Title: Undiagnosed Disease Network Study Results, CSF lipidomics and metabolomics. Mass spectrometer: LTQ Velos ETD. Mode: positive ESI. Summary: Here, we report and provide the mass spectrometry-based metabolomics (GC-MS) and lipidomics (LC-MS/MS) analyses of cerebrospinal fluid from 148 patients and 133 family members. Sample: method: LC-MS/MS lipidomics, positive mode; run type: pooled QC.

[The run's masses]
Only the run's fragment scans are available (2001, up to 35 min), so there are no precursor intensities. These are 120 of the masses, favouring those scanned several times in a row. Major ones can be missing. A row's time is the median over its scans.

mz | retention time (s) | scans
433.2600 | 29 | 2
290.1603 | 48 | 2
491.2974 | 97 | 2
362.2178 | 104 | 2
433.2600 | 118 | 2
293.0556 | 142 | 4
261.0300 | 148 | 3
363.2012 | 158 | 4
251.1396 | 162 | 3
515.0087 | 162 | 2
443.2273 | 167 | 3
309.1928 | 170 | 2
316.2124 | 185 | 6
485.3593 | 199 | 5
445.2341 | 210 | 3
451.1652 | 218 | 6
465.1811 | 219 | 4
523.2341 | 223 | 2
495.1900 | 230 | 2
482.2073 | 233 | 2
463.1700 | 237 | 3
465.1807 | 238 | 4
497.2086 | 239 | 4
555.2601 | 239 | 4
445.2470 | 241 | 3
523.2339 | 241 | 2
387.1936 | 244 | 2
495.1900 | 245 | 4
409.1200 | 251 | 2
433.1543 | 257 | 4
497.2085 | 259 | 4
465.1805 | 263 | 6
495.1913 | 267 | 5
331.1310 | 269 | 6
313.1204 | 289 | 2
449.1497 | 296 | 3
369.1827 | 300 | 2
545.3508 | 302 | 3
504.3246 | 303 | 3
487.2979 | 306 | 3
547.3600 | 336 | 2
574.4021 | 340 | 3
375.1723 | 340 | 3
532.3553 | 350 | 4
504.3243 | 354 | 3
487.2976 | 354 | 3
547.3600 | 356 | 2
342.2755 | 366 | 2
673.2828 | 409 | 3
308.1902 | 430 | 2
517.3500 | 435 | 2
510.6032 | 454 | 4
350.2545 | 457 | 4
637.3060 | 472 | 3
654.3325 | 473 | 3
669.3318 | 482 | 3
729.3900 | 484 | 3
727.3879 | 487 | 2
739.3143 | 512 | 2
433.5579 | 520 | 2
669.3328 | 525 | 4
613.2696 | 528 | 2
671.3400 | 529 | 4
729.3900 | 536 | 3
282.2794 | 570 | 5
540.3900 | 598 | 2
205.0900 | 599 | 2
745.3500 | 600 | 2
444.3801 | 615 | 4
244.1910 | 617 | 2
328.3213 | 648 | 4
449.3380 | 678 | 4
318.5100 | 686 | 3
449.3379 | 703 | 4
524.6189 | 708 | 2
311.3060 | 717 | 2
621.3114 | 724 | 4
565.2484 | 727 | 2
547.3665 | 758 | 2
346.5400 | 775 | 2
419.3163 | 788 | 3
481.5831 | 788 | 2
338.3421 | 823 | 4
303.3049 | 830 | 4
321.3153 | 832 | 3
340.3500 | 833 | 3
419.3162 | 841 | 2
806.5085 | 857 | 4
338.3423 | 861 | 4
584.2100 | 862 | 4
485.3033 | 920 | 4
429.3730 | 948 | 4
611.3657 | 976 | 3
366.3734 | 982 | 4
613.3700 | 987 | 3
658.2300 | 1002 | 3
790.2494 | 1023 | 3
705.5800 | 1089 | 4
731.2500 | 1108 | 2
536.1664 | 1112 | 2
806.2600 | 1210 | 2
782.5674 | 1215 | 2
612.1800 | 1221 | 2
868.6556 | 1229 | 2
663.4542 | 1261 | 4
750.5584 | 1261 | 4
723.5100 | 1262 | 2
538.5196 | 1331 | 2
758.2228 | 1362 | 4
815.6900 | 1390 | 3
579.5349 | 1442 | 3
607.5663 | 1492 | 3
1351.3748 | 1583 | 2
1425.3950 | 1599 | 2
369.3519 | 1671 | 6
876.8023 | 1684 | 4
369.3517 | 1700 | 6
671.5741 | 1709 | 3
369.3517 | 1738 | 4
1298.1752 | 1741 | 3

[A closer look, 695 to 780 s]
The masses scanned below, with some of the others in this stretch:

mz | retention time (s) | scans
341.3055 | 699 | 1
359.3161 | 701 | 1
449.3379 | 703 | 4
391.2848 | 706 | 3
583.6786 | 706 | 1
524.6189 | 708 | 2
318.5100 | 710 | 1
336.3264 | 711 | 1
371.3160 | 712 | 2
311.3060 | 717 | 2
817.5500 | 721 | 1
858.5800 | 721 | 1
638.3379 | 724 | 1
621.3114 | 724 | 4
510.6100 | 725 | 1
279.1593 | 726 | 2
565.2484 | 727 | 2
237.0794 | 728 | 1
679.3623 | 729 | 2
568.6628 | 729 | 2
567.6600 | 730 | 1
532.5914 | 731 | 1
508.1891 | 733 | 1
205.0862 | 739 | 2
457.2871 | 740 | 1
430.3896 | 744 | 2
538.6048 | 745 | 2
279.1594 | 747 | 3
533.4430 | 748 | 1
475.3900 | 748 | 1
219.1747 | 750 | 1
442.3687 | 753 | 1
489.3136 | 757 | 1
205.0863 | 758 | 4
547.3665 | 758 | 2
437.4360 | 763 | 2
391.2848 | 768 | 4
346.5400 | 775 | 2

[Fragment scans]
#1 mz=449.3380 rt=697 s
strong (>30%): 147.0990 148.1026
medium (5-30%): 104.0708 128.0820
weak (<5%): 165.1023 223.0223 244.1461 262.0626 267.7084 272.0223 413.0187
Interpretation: Ion formula probably C26H45N2O4+. A better scan would help confirm this. Much of the strong signal is not assigned to this ion.

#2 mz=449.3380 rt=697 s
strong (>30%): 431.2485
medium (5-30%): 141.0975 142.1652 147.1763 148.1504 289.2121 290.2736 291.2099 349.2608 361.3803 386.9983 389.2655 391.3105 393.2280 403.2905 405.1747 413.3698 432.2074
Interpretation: Ion formula probably C26H45N2O4+. A better scan would help confirm this. Much of the strong signal is not assigned to this ion.

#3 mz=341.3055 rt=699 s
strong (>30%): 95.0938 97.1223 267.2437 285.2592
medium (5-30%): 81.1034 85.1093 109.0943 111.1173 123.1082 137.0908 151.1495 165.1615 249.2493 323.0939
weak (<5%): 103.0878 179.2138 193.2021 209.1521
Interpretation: Ion formula probably C21H41O3+.

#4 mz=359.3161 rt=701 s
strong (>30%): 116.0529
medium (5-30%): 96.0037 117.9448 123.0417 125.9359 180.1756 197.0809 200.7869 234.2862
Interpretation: The ion is C21H43O4+. A better scan would help confirm this.

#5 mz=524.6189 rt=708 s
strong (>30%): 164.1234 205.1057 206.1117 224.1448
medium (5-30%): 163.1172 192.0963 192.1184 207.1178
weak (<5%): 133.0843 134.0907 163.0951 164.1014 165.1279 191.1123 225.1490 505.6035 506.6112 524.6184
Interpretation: Reads as inorganic or metal-containing ion. A better scan would help confirm this. Estimated probability 0.78.

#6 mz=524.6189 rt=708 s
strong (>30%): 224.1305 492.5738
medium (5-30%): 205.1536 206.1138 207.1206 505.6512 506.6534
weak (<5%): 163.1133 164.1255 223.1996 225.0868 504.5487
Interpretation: Reads as inorganic or metal-containing ion. A better scan would help confirm this. Estimated probability 0.78.

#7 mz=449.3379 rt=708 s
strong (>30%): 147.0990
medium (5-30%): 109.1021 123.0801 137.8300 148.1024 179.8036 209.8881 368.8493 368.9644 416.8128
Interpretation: Ion formula probably C26H45N2O4+. A better scan would help confirm this. Much of the strong signal is not assigned to this ion.

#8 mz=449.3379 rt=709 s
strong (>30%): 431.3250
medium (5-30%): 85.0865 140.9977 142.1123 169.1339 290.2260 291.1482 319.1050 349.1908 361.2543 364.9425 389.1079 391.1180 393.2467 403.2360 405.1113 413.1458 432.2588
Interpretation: Ion formula probably C26H45N2O4+.

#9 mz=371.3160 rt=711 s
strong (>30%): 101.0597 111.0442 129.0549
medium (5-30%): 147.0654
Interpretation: [M+H]+ of C22H42O4; best candidate, uncertain: Di(2-ethylhexyl) adipate, CCCCC(CC)COC(=O)CCCCC(=O)OCC(CC)CCCC. Estimated probability 0.66. Likely class: Fatty Acyls.
Peaks:
101.0597: C5H9O2+
111.0442: C6H7O2+
129.0549: C6H9O3+
147.0654: C6H11O4+
Candidates for C22H42O4 [M+H]+, with the chance of each:
Di(2-ethylhexyl) adipate, CCCCC(CC)COC(=O)CCCCC(=O)OCC(CC)CCCC: 66%
Dioctyl adipate, CCCCCCCCOC(=O)CCCCC(=O)OCCCCCCCC: 11%
other: 23%

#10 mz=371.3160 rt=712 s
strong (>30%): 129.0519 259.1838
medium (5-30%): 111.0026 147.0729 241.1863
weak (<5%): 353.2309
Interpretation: The ion is C22H43O4+. A better scan would help confirm this. Much of the strong signal is not assigned to this ion.

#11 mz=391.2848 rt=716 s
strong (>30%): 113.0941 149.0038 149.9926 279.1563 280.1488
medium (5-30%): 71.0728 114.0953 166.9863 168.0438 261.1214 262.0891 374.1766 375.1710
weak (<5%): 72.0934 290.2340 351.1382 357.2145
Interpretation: Ion formula probably C24H39O4+. A better scan would help confirm this. Much of the strong signal is not assigned to this ion.

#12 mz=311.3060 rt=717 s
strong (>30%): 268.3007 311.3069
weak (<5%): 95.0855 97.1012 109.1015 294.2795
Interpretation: C19H39N2O+; most likely C19H38N2O as [M+H]+. No structure assigned. Estimated probability 0.87.
Peaks:
97.1012: C7H13+
268.3007: C18H38N+ loss of HNCO
294.2795: C19H36NO+ loss of NH3
311.3069: precursor
Candidates for C19H38N2O [M+H]+, with the chance of each:
[(Z)-octadec-9-enyl]urea, CCCCCCCCC=CCCCCCCCCNC(N)=O: 44%
other: 56%

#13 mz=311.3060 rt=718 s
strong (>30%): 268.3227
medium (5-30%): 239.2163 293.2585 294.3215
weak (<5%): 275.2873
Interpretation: The ion is C19H39N2O+. A better scan would help confirm this. Much of the strong signal is not assigned to this ion.

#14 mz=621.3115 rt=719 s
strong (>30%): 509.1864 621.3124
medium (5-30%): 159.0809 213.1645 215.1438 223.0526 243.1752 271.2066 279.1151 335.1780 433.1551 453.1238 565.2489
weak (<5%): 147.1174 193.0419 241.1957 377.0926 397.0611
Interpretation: C33H51O7P2+; most likely C33H50O7P2 as [M+H]+. No structure assigned. Estimated probability 0.96. Likely class: Benzene and substituted derivatives.
Peaks:
147.1174: C11H15+
159.0809: C11H11O+
213.1645: C16H21+
215.1438: C15H19O+
223.0526: C11H12O3P+
241.1957: C18H25+
243.1752: C17H23O+
271.2066: C19H27O+
279.1151: C15H20O3P+
335.1780: C19H28O3P+
377.0926: C15H23O7P2+
397.0611: C17H19O7P2+
433.1551: C19H31O7P2+
453.1238: C21H27O7P2+
509.1864: C25H35O7P2+
565.2489: C29H43O7P2+ loss of C4H8
621.3124: precursor

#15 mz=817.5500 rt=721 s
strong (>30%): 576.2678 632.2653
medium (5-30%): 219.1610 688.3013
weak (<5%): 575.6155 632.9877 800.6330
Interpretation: Ion formula probably C48H73N4O7+. A better scan would help confirm this. Much of the strong signal is not assigned to this ion.

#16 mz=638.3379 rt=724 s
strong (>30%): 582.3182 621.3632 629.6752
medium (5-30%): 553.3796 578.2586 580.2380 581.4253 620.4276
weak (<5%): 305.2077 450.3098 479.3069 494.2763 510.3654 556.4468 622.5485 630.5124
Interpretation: Ion formula probably C33H54NO7P2+. Another ion of the same compound would help confirm this. Much of the strong signal is not assigned to this ion.

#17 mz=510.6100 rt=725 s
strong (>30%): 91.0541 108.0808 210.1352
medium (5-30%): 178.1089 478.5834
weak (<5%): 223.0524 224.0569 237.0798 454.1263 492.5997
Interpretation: Neutral losses: CH4O to 478.5834. Low-mass fragments fit 108.0808 C7H10N+, 91.0541 C7H7+. No confident formula. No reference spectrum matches.

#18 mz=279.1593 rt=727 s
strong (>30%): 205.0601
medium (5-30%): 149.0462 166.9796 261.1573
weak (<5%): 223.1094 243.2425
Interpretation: The ion is C16H23O4+. A better scan would help confirm this. Much of the strong signal is not assigned to this ion.

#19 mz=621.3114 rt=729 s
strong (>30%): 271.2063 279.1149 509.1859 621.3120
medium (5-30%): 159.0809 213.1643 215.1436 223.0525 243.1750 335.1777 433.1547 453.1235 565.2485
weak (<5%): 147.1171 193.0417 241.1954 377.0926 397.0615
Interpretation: C33H51O7P2+; most likely C33H50O7P2 as [M+H]+. No structure assigned. Estimated probability 0.96. Likely class: Benzene and substituted derivatives.
Peaks:
147.1171: C11H15+
159.0809: C11H11O+
213.1643: C16H21+
215.1436: C15H19O+
223.0525: C11H12O3P+
241.1954: C18H25+
243.1750: C17H23O+
271.2063: C19H27O+
279.1149: C15H20O3P+
335.1777: C19H28O3P+
377.0926: C15H23O7P2+
397.0615: C17H19O7P2+
433.1547: C19H31O7P2+
453.1235: C21H27O7P2+
509.1859: C25H35O7P2+
565.2485: C29H43O7P2+ loss of C4H8
621.3120: precursor

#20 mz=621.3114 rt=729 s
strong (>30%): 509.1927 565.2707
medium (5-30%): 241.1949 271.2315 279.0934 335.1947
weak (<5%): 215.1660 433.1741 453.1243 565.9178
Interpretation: The ion is C33H51O7P2+. A better scan would help confirm this. Much of the strong signal is not assigned to this ion.

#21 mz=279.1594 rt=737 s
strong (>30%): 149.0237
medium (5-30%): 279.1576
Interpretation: C16H23O4+; most likely C16H22O4 as [M+H]+. No structure assigned. Estimated probability 0.92. Likely class: Benzene and substituted derivatives.
Peaks:
149.0237: C8H5O3+
279.1576: precursor

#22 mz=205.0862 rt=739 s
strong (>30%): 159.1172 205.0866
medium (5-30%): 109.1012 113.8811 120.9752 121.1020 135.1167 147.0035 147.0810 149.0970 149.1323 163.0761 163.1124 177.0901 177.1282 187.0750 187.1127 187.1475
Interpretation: Ion formula probably C12H13O3+. A better scan would help confirm this.

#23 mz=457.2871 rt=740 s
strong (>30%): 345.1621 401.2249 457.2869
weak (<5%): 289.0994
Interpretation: C28H42O3P+; most likely C28H41O3P as [M+H]+. No structure assigned. Estimated probability 0.71.
Peaks:
345.1621: C20H26O3P+
401.2249: C24H34O3P+ loss of C4H8
457.2869: precursor
Candidates for C28H41O3P [M+H]+, with the chance of each:
CC(C)(C)c1cc(C(C)(C)C)c2op(O)oc3c(C(C)(C)C)cc(C(C)(C)C)cc3c2c1: 27%
other: 73%

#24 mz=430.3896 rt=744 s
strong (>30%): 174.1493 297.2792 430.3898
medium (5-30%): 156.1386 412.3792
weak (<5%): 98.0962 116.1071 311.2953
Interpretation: C25H52NO4+; most likely C25H51NO4 as [M+H]+. No structure assigned. Estimated probability 0.98. Likely class: Fatty Acyls.
Peaks:
156.1386: C9H18NO+
174.1493: C9H20NO2+
297.2792: C19H37O2+
311.2953: C20H39O2+
412.3792: C25H50NO3+ loss of H2O
430.3898: precursor
Candidates for C25H51NO4 [M+H]+, with the chance of each:
CCCCCCCCCCCCCCCC(=O)OC(C)CN(CC(C)O)CC(C)O (in silico): 17%
other: 83%

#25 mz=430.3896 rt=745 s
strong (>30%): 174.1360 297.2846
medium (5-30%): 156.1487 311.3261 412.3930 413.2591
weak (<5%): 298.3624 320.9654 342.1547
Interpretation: Ion formula probably C25H52NO4+.

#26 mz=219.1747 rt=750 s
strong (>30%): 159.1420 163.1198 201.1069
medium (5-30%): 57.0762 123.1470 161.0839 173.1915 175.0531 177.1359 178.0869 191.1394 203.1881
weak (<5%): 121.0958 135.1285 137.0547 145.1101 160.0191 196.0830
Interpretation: Ion formula probably C15H23O+. A better scan would help confirm this.

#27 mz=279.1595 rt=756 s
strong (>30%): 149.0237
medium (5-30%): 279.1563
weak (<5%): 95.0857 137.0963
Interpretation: [M+H]+ of C16H22O4; a weak lead is Dibutyl phthalate, CCCCOC(=O)c1ccccc1C(=O)OCCCC or something close to it. Estimated probability 0.51. Likely class: Benzene and substituted derivatives.
Peaks:
149.0237: C8H5O3+
279.1563: precursor

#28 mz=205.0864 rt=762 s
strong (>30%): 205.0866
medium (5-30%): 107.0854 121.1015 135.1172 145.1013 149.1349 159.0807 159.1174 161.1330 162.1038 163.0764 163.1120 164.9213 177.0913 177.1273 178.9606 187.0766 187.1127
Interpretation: Ion formula probably C12H13O3+. A better scan would help confirm this.

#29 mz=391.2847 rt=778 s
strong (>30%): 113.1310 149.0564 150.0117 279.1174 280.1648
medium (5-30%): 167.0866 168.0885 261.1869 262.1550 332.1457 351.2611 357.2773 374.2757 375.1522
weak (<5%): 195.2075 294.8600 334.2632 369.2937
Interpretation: Ion formula probably C24H39O4+. Much of the strong signal is not assigned to this ion.

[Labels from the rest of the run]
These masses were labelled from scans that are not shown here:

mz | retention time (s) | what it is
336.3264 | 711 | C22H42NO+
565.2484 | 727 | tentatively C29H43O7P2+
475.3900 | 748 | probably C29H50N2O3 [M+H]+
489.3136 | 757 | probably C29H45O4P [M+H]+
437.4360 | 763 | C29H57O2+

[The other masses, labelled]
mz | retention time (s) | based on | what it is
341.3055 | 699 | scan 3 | tentatively C21H41O3+
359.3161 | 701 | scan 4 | probably C21H43O4+
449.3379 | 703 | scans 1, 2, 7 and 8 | tentatively C26H45N2O4+ (the spectrum may be mixed)
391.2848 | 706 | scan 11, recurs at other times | tentatively C24H39O4+ (the spectrum may be mixed) (perhaps background, or a peak's tail)
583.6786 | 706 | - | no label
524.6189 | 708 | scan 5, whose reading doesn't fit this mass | no label
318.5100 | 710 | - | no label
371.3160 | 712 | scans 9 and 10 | tentatively Di(2-ethylhexyl) adipate, C22H42O4 [M+H]+, usually a lab contaminant
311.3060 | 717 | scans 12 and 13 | probably C19H38N2O [M+H]+
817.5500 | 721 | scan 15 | tentatively C48H73N4O7+ (the spectrum may be mixed)
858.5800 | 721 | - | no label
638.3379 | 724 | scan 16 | tentatively C33H54NO7P2+ (the spectrum may be mixed)
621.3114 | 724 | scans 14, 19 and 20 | probably C33H50O7P2 [M+H]+
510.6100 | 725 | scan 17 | no label
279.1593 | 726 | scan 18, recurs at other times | probably C16H23O4+ (the spectrum may be mixed) (perhaps background, or a peak's tail)
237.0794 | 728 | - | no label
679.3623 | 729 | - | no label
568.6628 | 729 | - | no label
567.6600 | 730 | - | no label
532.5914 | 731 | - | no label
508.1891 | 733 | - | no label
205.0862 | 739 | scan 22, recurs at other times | tentatively C12H13O3+ (perhaps background, or a peak's tail)
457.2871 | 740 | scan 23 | probably C28H41O3P [M+H]+
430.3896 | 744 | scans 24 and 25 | probably C25H51NO4 [M+H]+
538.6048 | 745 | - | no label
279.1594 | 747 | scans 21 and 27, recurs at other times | tentatively Dibutyl phthalate or an isomer, C16H22O4 [M+H]+, usually a lab contaminant (perhaps background, or a peak's tail)
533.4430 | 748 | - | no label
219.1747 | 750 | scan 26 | tentatively C15H23O+
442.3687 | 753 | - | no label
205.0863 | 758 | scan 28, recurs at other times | tentatively C12H13O3+ (perhaps background, or a peak's tail)
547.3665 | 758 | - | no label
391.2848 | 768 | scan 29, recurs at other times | tentatively C24H39O4+ (the spectrum may be mixed) (perhaps background, or a peak's tail)
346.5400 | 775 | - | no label